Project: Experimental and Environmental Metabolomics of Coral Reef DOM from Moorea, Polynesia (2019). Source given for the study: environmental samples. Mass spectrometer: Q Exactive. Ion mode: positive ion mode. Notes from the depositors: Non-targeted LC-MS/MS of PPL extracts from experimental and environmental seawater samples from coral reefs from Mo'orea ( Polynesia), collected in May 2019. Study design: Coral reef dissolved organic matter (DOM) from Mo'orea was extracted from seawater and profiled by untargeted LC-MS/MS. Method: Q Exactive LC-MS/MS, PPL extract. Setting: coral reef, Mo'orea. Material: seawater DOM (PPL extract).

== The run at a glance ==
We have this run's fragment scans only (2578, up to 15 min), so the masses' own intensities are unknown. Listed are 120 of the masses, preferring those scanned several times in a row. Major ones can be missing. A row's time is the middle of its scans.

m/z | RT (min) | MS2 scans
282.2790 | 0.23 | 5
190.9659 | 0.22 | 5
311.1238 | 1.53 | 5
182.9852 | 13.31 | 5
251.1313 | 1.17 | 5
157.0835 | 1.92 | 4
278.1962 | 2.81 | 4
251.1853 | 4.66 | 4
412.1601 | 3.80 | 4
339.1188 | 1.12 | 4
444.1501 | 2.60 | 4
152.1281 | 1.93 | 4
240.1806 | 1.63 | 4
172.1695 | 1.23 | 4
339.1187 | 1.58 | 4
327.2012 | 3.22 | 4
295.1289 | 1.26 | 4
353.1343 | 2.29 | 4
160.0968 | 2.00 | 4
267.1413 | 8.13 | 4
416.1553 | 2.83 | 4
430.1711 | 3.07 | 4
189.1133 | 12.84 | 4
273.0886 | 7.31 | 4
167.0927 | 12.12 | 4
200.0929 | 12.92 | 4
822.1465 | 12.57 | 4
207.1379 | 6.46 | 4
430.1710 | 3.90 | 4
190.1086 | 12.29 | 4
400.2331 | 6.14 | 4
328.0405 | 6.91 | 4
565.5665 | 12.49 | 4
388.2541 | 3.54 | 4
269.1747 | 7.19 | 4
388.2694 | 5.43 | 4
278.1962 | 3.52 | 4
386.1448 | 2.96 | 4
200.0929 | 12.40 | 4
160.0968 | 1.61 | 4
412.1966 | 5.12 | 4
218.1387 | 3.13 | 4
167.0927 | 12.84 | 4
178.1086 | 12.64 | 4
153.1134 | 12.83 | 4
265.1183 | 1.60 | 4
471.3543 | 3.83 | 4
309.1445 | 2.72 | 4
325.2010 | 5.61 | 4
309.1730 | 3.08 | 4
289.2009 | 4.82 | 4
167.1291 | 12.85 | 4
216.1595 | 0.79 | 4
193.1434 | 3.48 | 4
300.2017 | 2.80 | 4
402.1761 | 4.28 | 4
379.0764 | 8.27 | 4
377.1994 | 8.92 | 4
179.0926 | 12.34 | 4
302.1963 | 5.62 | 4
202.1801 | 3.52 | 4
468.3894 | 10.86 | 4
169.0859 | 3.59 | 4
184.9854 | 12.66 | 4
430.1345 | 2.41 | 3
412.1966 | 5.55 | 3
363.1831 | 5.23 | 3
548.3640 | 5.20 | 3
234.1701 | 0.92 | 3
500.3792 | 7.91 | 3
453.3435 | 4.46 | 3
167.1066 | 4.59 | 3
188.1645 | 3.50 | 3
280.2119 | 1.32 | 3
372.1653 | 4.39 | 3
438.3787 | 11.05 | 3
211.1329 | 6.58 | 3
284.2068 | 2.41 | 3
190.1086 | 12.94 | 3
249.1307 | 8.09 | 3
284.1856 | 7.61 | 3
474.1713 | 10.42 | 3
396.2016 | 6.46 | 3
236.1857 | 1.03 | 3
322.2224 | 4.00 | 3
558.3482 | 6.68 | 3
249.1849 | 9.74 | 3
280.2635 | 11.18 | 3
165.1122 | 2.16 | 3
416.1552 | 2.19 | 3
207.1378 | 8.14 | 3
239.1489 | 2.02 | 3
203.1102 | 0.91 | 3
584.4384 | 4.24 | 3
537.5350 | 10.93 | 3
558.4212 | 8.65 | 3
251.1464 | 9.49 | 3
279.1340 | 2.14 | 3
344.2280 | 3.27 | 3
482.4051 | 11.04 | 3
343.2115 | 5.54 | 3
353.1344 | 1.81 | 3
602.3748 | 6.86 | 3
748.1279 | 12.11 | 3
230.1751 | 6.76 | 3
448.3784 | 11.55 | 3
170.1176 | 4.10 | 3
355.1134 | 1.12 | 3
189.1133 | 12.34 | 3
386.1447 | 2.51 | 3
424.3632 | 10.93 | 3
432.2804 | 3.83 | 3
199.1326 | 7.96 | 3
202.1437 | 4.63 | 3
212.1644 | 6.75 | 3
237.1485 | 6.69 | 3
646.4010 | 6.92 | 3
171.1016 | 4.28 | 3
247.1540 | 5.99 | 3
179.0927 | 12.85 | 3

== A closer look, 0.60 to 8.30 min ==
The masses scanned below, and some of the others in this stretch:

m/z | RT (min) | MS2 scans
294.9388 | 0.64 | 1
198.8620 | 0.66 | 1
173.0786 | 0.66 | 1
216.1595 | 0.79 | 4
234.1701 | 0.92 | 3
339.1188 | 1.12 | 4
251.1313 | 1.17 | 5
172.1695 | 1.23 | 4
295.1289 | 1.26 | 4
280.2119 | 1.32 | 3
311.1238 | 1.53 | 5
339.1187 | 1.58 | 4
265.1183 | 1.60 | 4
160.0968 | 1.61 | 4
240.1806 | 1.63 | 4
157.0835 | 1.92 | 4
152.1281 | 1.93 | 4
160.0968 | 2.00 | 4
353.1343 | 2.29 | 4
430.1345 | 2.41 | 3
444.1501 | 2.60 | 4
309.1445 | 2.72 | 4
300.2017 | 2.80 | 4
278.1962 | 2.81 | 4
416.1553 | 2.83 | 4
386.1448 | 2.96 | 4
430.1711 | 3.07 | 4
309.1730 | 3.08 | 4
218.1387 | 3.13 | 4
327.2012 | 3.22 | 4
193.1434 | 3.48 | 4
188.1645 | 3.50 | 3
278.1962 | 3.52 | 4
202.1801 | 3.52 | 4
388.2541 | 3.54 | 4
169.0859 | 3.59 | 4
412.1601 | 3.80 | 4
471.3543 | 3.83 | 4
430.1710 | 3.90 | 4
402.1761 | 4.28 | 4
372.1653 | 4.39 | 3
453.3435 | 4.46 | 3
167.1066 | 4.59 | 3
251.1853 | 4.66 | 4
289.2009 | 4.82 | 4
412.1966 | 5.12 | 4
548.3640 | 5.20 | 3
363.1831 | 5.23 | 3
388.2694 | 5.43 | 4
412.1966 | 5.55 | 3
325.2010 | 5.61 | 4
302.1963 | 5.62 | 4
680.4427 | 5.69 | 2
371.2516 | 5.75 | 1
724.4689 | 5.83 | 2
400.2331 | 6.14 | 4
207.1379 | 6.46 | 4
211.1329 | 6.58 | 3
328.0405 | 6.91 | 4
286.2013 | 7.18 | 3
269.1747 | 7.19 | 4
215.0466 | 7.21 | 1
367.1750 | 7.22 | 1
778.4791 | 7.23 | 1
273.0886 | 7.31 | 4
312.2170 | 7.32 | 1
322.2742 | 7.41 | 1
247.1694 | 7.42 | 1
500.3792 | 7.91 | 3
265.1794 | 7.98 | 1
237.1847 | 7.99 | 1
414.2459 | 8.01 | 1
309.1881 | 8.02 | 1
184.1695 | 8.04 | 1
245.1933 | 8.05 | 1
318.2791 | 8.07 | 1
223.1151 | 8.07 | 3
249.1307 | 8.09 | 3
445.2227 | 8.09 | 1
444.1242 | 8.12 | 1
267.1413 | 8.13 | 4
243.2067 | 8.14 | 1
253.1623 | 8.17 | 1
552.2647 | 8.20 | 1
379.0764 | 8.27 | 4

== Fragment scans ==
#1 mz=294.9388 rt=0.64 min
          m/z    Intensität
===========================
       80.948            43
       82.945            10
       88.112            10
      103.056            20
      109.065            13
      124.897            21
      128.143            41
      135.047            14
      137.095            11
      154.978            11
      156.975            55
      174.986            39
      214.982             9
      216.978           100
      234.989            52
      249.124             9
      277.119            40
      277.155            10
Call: Likely salt cluster ion. This scan alone may not settle the call.

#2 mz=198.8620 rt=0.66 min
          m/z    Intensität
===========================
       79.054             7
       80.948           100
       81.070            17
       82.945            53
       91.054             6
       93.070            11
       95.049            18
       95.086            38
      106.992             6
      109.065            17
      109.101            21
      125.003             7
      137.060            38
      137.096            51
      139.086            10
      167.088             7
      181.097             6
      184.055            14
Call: Likely inorganic or metal-containing ion. This scan alone may not settle the call.

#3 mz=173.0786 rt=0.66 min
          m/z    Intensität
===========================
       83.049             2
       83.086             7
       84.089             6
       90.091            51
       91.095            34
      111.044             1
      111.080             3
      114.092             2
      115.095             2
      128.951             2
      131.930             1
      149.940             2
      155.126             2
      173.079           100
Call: No confident formula. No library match.

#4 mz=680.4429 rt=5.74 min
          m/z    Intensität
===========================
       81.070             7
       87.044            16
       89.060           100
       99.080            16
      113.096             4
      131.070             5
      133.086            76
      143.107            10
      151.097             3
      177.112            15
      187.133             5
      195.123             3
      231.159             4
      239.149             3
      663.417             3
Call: Ion C30H66NO15+, likely [M+NH4]+ of C30H62O15; structure open. Class: Organooxygen compounds.
Peaks: 81.070 C6H9+ | 87.044 C4H7O2+ | 89.060 C4H9O2+ | 99.080 C6H11O+ | 131.070 C6H11O3+ | 133.086 C6H13O3+ | 143.107 C8H15O2+ | 177.112 C8H17O4+ | 187.133 C10H19O3+ | 231.159 C12H23O4+
Chance of each structure for C30H62O15 [M+NH4]+: CCOCCOCCOCCOCCOCCOCCOCCOCCOCCOCCOCCOCCOCCOCCO, p=0.43 | OCCOCCOCCOCCOCCOCCOCCCCOCCOCCOCCOCCOCCOCCOCCO, p=0.17 | none of these, p=0.40

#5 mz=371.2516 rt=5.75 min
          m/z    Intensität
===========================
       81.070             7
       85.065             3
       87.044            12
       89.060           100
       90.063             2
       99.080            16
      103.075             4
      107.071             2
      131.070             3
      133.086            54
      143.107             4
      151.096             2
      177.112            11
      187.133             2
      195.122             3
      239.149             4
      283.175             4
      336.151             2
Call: Small ions: 133.086 C6H13O3+, 99.080 C6H11O+, 89.060 C4H9O2+, 87.044 C4H7O2+, 81.070 C6H9+. Commonly read as 133.086 (polyethylene glycol unit), 89.060 (polyethylene glycol unit), though other structures fit. No confident formula. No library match.

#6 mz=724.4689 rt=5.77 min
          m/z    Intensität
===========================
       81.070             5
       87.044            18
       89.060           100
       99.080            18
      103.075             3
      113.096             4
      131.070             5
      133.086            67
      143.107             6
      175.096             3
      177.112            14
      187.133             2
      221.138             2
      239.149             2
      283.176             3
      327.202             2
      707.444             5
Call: Tentative composition C32H70NO16+.
Peaks: 81.070 C6H9+ | 87.044 C4H7O2+ | 89.060 C4H9O2+ | 99.080 C6H11O+ | 131.070 C6H11O3+ | 133.086 C6H13O3+ | 143.107 C8H15O2+ | 177.112 C8H17O4+ | 707.444 C32H67O16+
Chance of each structure for C32H66O16 [M+NH4]+: OCCOCCOCCOCCOCCOCCOCCOCCCCOCCOCCOCCOCCOCCOCCOCCO (in silico), p=0.11 | CCOCCOCCOCCOCCOCCOCCOCCOCCOCCOCCOCCOCCOCCOCCOCCO, p=0.04 | none of these, p=0.85

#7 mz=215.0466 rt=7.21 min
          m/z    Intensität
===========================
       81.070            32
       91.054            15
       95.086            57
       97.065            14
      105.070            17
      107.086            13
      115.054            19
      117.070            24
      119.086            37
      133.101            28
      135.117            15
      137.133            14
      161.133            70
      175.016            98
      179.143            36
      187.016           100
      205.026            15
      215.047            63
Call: Ion C9H12O4P+, likely [M+H]+ of C9H11O4P; structure open.
Peaks: 81.070 C6H9+ | 91.054 C7H7+ | 95.086 C7H11+ | 97.065 C6H9O+ | 105.070 C8H9+ | 107.086 C8H11+ | 115.054 C9H7+ | 117.070 C9H9+ | 119.086 C9H11+ | 175.016 C6H8O4P+ | 187.016 C7H8O4P+ | 215.047 precursor

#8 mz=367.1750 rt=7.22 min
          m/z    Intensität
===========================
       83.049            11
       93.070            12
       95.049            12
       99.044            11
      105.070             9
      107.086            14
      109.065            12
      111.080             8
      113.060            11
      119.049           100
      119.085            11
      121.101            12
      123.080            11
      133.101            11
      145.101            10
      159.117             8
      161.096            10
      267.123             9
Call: Composition C19H27O7+; not identified further.
Peaks: 83.049 C5H7O+ | 93.070 C7H9+ | 95.049 C6H7O+ | 99.044 C5H7O2+ | 105.070 C8H9+ | 107.086 C8H11+ | 109.065 C7H9O+ | 111.080 C7H11O+ | 113.060 C6H9O2+ | 119.049 C8H7O+ | 119.085 C9H11+ | 123.080 C8H11O+ | 133.101 C10H13+ | 145.101 C11H13+ | 159.117 C12H15+ | 161.096 C11H13O+ | 267.123 C14H19O5+

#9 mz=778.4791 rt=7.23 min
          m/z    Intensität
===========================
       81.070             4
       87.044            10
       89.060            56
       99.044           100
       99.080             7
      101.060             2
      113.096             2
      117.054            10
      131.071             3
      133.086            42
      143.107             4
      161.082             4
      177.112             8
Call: Ion C35H72NO17+, likely [M+NH4]+ of C35H68O17; structure open.
Peaks: 87.044 C4H7O2+ | 89.060 C4H9O2+ | 99.044 C5H7O2+ | 99.080 C6H11O+ | 117.054 C5H9O3+ | 133.086 C6H13O3+ | 177.112 C8H17O4+
Chance of each structure for C35H68O17 [M+NH4]+: C#CCOCCOCCOCCOCCOCCOCCOCCOCCOCCOCCOCCOCCOCCOCCOCCOCCO, p=0.16 | none of these, p=0.84

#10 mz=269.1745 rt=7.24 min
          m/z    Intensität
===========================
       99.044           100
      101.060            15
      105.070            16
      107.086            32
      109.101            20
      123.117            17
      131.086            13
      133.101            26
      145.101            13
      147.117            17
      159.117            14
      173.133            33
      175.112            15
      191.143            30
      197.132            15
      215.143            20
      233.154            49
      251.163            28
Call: Composition C15H25O4+; not identified further.
Peaks: 99.044 C5H7O2+ | 101.060 C5H9O2+ | 105.070 C8H9+ | 107.086 C8H11+ | 109.101 C8H13+ | 123.117 C9H15+ | 131.086 C10H11+ | 133.101 C10H13+ | 145.101 C11H13+ | 147.117 C11H15+ | 159.117 C12H15+ | 173.133 C13H17+ | 175.112 C12H15O+ | 191.143 C13H19O+ | 197.132 C15H17+ | 215.143 C15H19O+ | 233.154 C15H21O2+ | 251.163 C15H23O3+

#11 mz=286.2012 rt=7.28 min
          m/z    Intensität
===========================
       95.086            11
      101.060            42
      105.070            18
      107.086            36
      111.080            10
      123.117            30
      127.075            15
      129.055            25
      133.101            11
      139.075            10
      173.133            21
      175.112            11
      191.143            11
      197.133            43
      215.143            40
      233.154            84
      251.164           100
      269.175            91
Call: Ion C15H28NO4+, likely [M+NH4]+ of C15H24O4; structure open.
Peaks: 95.086 C7H11+ | 101.060 C5H9O2+ | 105.070 C8H9+ | 107.086 C8H11+ | 111.080 C7H11O+ | 123.117 C9H15+ | 127.075 C7H11O2+ | 129.055 C6H9O3+ | 133.101 C10H13+ | 139.075 C8H11O2+ | 173.133 C13H17+ | 175.112 C12H15O+ | 191.143 C13H19O+ | 197.133 C15H17+ | 215.143 C15H19O+ | 233.154 C15H21O2+ | 251.164 C15H23O3+ | 269.175 C15H25O4+

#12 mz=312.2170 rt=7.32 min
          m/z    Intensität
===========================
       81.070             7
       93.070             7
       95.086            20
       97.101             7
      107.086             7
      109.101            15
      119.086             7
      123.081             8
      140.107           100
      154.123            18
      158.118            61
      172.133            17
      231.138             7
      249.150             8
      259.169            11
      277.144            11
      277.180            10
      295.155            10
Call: Composition C17H30NO4+; not identified further.
Peaks: 81.070 C6H9+ | 93.070 C7H9+ | 95.086 C7H11+ | 97.101 C7H13+ | 107.086 C8H11+ | 109.101 C8H13+ | 119.086 C9H11+ | 123.081 C8H11O+ | 140.107 C8H14NO+ | 154.123 C9H16NO+ | 158.118 C8H16NO2+ | 172.133 C9H18NO2+ | 231.138 C15H19O2+ | 259.169 C17H23O2+ | 277.180 C17H25O3+

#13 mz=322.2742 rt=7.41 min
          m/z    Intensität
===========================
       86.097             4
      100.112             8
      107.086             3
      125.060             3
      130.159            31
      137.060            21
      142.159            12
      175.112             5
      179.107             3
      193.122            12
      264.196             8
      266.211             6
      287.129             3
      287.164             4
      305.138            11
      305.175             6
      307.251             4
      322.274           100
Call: Composition C20H36NO2+; not identified further.
Peaks: 86.097 C5H12N+ | 100.112 C6H14N+ | 107.086 C8H11+ | 125.060 C7H9O2+ | 130.159 C8H20N+ | 137.060 C8H9O2+ | 142.159 C9H20N+ | 175.112 C12H15O+ | 179.107 C11H15O2+ | 193.122 C12H17O2+ | 264.196 C16H26NO2+ | 266.211 C16H28NO2+ | 307.251 C19H33NO2+• | 322.274 precursor

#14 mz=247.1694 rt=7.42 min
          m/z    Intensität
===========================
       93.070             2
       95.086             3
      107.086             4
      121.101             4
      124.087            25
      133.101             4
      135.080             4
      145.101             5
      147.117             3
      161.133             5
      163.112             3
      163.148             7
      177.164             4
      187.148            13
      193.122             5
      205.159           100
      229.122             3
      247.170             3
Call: Composition C16H23O2+; not identified further.
Peaks: 107.086 C8H11+ | 135.080 C9H11O+ | 145.101 C11H13+ | 161.133 C12H17+ | 163.148 C12H19+ | 187.148 C14H19+ | 193.122 C12H17O2+ | 205.159 C14H21O+ | 247.170 precursor

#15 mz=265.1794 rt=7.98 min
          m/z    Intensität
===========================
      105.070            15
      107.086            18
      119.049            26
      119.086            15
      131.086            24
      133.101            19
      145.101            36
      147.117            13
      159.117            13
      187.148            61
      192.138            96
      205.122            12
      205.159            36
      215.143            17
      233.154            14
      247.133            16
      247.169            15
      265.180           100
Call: Composition C16H25O3+; not identified further.
Peaks: 105.070 C8H9+ | 107.086 C8H11+ | 119.049 C8H7O+ | 119.086 C9H11+ | 131.086 C10H11+ | 133.101 C10H13+ | 145.101 C11H13+ | 147.117 C11H15+ | 159.117 C12H15+ | 187.148 C14H19+ | 205.122 C13H17O2+ | 205.159 C14H21O+ | 215.143 C15H19O+ | 233.154 C15H21O2+ | 247.169 C16H23O2+ | 265.180 precursor

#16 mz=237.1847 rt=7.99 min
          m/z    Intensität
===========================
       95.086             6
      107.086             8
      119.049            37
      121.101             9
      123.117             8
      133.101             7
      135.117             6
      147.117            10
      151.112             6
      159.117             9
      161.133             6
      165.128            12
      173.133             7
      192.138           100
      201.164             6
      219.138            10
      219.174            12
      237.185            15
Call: Ion C15H25O2+, likely [M+H]+ of C15H24O2; structure open. Some main peaks are unassigned, so the spectrum may be mixed.

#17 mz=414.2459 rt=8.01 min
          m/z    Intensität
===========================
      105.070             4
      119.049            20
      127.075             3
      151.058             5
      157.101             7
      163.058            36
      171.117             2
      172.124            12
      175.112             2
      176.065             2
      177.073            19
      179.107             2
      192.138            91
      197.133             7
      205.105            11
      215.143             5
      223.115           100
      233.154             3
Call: Ranked ion formulas (unconfirmed): C25H36NO2S+, score 0.90. If right, neutral C25H35NO2S, [M+H]+. Under C25H36NO2S+: assigned product ions: 223.115 C13H19OS+, 215.143 C15H19O+, 205.105 C13H17S+, 197.133 C15H17+, 192.138 C12H18NO+, 177.073 C11H13S+, 163.058 C10H11S+, 157.101 C12H13+, 151.058 C9H11S+, 119.049 C8H7O+, 105.070 C8H9+. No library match.

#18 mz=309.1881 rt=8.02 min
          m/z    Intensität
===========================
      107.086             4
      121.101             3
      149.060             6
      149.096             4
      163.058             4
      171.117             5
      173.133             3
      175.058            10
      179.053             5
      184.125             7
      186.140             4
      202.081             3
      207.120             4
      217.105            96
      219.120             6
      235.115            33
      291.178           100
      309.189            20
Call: Precursor loses H2O to 291.178. Ranked ion formulas (unconfirmed): C18H29O2S+, score 0.10. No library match.

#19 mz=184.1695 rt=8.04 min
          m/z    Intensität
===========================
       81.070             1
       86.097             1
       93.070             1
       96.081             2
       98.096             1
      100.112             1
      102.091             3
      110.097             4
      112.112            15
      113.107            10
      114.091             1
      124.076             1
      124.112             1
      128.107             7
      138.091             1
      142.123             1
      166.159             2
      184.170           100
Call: Ion C11H22NO+, likely [M+H]+ of C11H21NO; structure open.
Peaks: 81.070 C6H9+ | 86.097 C5H12N+ | 93.070 C7H9+ | 96.081 C6H10N+ | 98.096 C6H12N+ | 100.112 C6H14N+ | 102.091 C5H12NO+ | 110.097 C7H12N+ | 112.112 C7H14N+ | 114.091 C6H12NO+ | 124.112 C8H14N+ | 128.107 C7H14NO+ | 142.123 C8H16NO+ | 166.159 C11H20N+ | 184.170 precursor

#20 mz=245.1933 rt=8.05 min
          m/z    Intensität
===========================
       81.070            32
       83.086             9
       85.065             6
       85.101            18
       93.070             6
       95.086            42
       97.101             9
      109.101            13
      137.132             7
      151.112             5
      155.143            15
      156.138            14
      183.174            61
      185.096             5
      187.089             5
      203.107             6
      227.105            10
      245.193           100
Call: Tentative composition C14H29OS+.
Peaks: 81.070 C6H9+ | 83.086 C6H11+ | 85.065 C5H9O+ | 85.101 C6H13+ | 93.070 C7H9+ | 95.086 C7H11+ | 97.101 C7H13+ | 109.101 C8H13+ | 137.132 C10H17+ | 155.143 C10H19O+ | 183.174 C12H23O+ | 245.193 precursor
Chance of each structure for C14H29OS [M]+: CCCCCCCCCC(=O)CC[S+](C)C (in silico), p=0.16 | none of these, p=0.84

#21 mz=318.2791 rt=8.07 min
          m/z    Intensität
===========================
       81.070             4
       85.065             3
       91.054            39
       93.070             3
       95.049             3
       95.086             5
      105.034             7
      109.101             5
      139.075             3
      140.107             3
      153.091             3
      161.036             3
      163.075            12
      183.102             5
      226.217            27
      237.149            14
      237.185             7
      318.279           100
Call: Ion C21H36NO+, likely [M]+ of C21H36NO; structure open. Class: Benzene and substituted derivatives. This scan alone may not settle the call.
Peaks: 81.070 C6H9+ | 85.065 C5H9O+ | 91.054 C7H7+ | 93.070 C7H9+ | 95.049 C6H7O+ | 95.086 C7H11+ | 105.034 C7H5O+ | 109.101 C8H13+ | 140.107 C8H14NO+ | 226.217 C14H28NO+ | 318.279 precursor
Chance of each structure for C21H36NO [M]+: CCCCCCC(=O)CCCCC[N+](C)(C)Cc1ccccc1 (in silico), p=0.16 | none of these, p=0.84

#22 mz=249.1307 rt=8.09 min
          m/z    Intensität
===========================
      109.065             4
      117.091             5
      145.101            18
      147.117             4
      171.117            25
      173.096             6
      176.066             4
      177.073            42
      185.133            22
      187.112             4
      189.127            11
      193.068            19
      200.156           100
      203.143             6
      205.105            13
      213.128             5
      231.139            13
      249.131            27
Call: Tentative composition C15H21OS+.
Peaks: 109.065 C7H9O+ | 145.101 C11H13+ | 147.117 C11H15+ | 171.117 C13H15+ | 173.096 C12H13O+ | 177.073 C11H13S+ | 185.133 C14H17+ | 189.127 C13H17O+ | 193.068 C11H13OS+ | 200.156 C15H20+• | 203.143 C14H19O+ | 205.105 C13H17S+ | 213.128 C15H17O+ | 249.131 precursor

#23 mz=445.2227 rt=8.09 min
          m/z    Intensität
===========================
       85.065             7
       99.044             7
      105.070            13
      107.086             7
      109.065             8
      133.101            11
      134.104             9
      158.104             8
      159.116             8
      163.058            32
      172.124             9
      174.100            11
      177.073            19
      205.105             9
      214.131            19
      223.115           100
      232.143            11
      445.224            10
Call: Tentative composition C20H38NaO7S+. This ion alone may not settle the call.
Peaks: 85.065 C5H9O+ | 99.044 C5H7O2+ | 105.070 C8H9+ | 107.086 C8H11+ | 109.065 C7H9O+ | 133.101 C10H13+ | 159.116 C12H15+ | 163.058 C10H11S+ | 177.073 C11H13S+ | 205.105 C13H17S+ | 223.115 C13H19OS+ | 445.224 precursor

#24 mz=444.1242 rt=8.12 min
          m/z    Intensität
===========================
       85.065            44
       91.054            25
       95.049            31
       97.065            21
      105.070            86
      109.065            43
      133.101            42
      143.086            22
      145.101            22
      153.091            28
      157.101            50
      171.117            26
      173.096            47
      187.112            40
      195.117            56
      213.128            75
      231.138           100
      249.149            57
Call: Small ions: 171.117 C13H15+, 157.101 C12H13+, 153.091 C9H13O2+, 145.101 C11H13+, 143.086 C11H11+, 133.101 C10H13+, 109.065 C7H9O+, 105.070 C8H9+, 97.065 C6H9O+, 95.049 C6H7O+, 91.054 C7H7+, 85.065 C5H9O+. Commonly read as 91.054 (benzyl or tropylium), though other structures fit. Ranked ion formulas (unconfirmed): C26H19FNO5+, score 0.19; C17H22N3O11+, score 0.18. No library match.

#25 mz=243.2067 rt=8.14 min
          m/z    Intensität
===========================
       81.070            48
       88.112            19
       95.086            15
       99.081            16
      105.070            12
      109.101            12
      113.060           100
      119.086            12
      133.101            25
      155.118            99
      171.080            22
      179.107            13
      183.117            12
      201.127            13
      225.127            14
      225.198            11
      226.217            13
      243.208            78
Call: Ranked ion formulas (unconfirmed): C13H27N2O2+, score 0.89. If right, neutral C13H26N2O2, [M+H]+. Under C13H27N2O2+: fragments: 155.118 C8H15N2O+, 133.101 C10H13+, 119.086 C9H11+, 113.060 C6H9O2+, 109.101 C8H13+, 105.070 C8H9+, 99.081 C6H11O+, 95.086 C7H11+, 88.112 C5H14N+, 81.070 C6H9+. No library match.

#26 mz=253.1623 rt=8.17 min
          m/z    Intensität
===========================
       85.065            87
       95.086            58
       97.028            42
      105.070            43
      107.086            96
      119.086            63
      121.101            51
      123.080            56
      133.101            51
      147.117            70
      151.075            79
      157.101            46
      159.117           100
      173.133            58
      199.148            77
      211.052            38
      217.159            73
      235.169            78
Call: Tentative composition C15H25OS+. This ion alone may not settle the call.
Peaks: 85.065 C5H9O+ | 95.086 C7H11+ | 105.070 C8H9+ | 107.086 C8H11+ | 119.086 C9H11+ | 123.080 C8H11O+ | 133.101 C10H13+ | 147.117 C11H15+ | 157.101 C12H13+ | 159.117 C12H15+ | 173.133 C13H17+ | 199.148 C15H19+ | 217.159 C15H21O+

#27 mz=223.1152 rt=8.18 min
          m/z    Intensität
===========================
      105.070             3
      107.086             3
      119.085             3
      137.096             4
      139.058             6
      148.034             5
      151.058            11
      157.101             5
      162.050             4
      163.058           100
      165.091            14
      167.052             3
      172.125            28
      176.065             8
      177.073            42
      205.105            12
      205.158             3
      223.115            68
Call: Ion C13H19OS+, likely [M+H]+ of C13H18OS; structure open.
Peaks: 139.058 C8H11S+ | 151.058 C9H11S+ | 157.101 C12H13+ | 163.058 C10H11S+ | 172.125 C13H16+• | 177.073 C11H13S+ | 205.105 C13H17S+ | 223.115 precursor

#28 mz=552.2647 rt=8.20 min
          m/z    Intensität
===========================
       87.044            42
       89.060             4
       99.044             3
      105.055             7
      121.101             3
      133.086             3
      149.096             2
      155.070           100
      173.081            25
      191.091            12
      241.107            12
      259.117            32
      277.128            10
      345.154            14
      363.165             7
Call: Likely CC(O)CC(=O)OC(C)CC(=O)OC(C)CC(=O)OC(C)CC(=O)OC(C)CC(=O)OC(C)CC(=O)O (C24H38O13, [M+NH4]+). Class: Carboxylic acids and derivatives.
Peaks: 87.044 C4H7O2+ | 89.060 C4H9O2+ | 105.055 C4H9O3+ | 155.070 C8H11O3+ | 173.081 C8H13O4+ | 191.091 C8H15O5+ | 241.107 C12H17O5+ | 259.117 C12H19O6+ | 277.128 C12H21O7+ | 345.154 C16H25O8+ | 363.165 C16H27O9+
Chance of each structure for C24H38O13 [M+NH4]+: CC(O)CC(=O)OC(C)CC(=O)OC(C)CC(=O)OC(C)CC(=O)OC(C)CC(=O)OC(C)CC(=O)O, p=0.75 | none of these, p=0.25

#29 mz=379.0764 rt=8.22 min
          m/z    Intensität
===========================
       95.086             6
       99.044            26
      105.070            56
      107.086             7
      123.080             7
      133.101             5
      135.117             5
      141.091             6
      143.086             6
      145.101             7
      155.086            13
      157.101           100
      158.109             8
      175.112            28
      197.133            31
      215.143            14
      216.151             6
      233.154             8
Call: Small ions: 157.101 C12H13+, 155.086 C12H11+, 145.101 C11H13+, 143.086 C11H11+, 141.091 C8H13O2+, 133.101 C10H13+, 123.080 C8H11O+, 107.086 C8H11+, 105.070 C8H9+, 99.044 C5H7O2+, 95.086 C7H11+. No confident formula. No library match.

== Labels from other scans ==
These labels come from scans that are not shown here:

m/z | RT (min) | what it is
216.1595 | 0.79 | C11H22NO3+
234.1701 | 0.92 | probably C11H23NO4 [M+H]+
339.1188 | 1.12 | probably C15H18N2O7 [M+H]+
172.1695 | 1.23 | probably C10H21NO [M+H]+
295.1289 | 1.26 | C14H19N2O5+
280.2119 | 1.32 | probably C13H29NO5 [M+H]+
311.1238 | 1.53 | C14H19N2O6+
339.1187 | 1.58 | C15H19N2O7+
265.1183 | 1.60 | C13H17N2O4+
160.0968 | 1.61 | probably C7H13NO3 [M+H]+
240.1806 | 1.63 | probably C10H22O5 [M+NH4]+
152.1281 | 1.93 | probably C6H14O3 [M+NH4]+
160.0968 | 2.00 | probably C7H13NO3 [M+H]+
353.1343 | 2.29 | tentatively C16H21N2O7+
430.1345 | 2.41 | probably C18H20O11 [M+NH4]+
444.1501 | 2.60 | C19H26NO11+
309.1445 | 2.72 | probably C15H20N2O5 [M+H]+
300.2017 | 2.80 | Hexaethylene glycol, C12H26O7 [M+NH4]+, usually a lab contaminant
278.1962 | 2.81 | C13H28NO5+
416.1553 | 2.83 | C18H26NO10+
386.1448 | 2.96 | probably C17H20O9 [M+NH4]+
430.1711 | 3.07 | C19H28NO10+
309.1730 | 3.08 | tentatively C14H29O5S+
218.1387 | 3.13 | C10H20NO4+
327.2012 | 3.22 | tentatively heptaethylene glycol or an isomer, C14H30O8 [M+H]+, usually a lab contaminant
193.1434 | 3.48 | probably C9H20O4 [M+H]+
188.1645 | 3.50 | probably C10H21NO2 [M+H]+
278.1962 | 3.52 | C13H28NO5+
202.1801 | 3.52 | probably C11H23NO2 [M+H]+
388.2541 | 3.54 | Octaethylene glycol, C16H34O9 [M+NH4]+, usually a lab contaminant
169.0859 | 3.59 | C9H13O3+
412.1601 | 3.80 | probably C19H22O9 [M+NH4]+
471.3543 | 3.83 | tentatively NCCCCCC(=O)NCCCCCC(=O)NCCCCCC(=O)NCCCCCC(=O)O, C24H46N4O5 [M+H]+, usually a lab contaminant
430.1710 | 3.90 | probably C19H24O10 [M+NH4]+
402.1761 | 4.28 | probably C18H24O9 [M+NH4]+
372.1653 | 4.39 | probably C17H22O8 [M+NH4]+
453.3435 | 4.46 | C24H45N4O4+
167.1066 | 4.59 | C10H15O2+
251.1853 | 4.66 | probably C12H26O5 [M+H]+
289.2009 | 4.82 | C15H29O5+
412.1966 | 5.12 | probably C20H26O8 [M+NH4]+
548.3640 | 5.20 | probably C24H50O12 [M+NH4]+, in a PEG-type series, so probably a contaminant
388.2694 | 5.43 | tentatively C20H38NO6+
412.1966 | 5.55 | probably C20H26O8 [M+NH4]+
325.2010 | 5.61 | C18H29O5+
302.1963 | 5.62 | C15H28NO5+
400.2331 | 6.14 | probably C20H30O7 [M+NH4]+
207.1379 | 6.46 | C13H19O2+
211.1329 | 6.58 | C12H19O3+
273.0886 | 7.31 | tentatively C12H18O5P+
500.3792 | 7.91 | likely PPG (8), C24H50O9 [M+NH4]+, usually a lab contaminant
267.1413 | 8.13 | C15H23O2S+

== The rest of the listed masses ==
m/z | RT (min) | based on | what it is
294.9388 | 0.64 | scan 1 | probably a salt cluster ion
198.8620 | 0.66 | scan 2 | probably an inorganic or metal-containing ion
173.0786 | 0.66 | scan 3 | no label
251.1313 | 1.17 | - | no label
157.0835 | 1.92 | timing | probably [M+Na]+ of the molecule that gives 152.1281 (C6H14O3)
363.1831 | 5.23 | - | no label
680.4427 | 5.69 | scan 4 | probably C30H62O15 [M+NH4]+, in a PEG-type series, so probably a contaminant
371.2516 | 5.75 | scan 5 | no label
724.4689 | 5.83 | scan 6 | tentatively C32H70NO16+, in a PEG-type series, so probably a contaminant
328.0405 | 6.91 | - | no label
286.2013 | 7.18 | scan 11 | probably C15H24O4 [M+NH4]+
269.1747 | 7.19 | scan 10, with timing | probably [M+H]+ of the molecule that gives 286.2013 (C15H24O4)
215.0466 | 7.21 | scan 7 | probably C9H11O4P [M+H]+
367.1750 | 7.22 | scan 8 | C19H27O7+
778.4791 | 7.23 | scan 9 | probably C35H68O17 [M+NH4]+, in a PEG-type series, so probably a contaminant
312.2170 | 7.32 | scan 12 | C17H30NO4+
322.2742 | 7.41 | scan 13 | C20H36NO2+
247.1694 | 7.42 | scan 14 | C16H23O2+
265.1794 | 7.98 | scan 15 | C16H25O3+
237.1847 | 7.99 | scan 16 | probably C15H24O2 [M+H]+ (the spectrum may be mixed)
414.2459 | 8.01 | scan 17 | no label
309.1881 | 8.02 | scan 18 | no label
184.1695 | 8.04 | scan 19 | probably C11H21NO [M+H]+
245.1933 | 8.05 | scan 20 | tentatively C14H29OS+
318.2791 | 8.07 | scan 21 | probably C21H36NO [M]+
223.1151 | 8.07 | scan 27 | probably C13H18OS [M+H]+
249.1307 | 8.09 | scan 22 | tentatively C15H21OS+
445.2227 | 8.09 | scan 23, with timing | tentatively C20H38NaO7S+, though it may just be [2M+H]+ of the molecule that gives 223.1151 (C13H18OS)
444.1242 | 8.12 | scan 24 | no label
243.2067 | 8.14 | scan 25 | no label
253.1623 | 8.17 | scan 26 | tentatively C15H25OS+
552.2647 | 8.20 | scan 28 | likely CC(O)CC(=O)OC(C)CC(=O)OC(C)CC(=O)OC(C)CC(=O)OC(C)CC(=O)OC(C)CC(=O)O, C24H38O13 [M+NH4]+, usually a lab contaminant
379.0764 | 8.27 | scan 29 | no label

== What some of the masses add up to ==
- At 1.93 min, 2 masses probably come from one molecule, C6H14O3: 152.1281 [M+NH4]+ and 157.0835 [M+Na]+.
- At 7.18 min, 2 masses probably come from one molecule, C15H24O4: 286.2013 [M+NH4]+ and 269.1747 [M+H]+.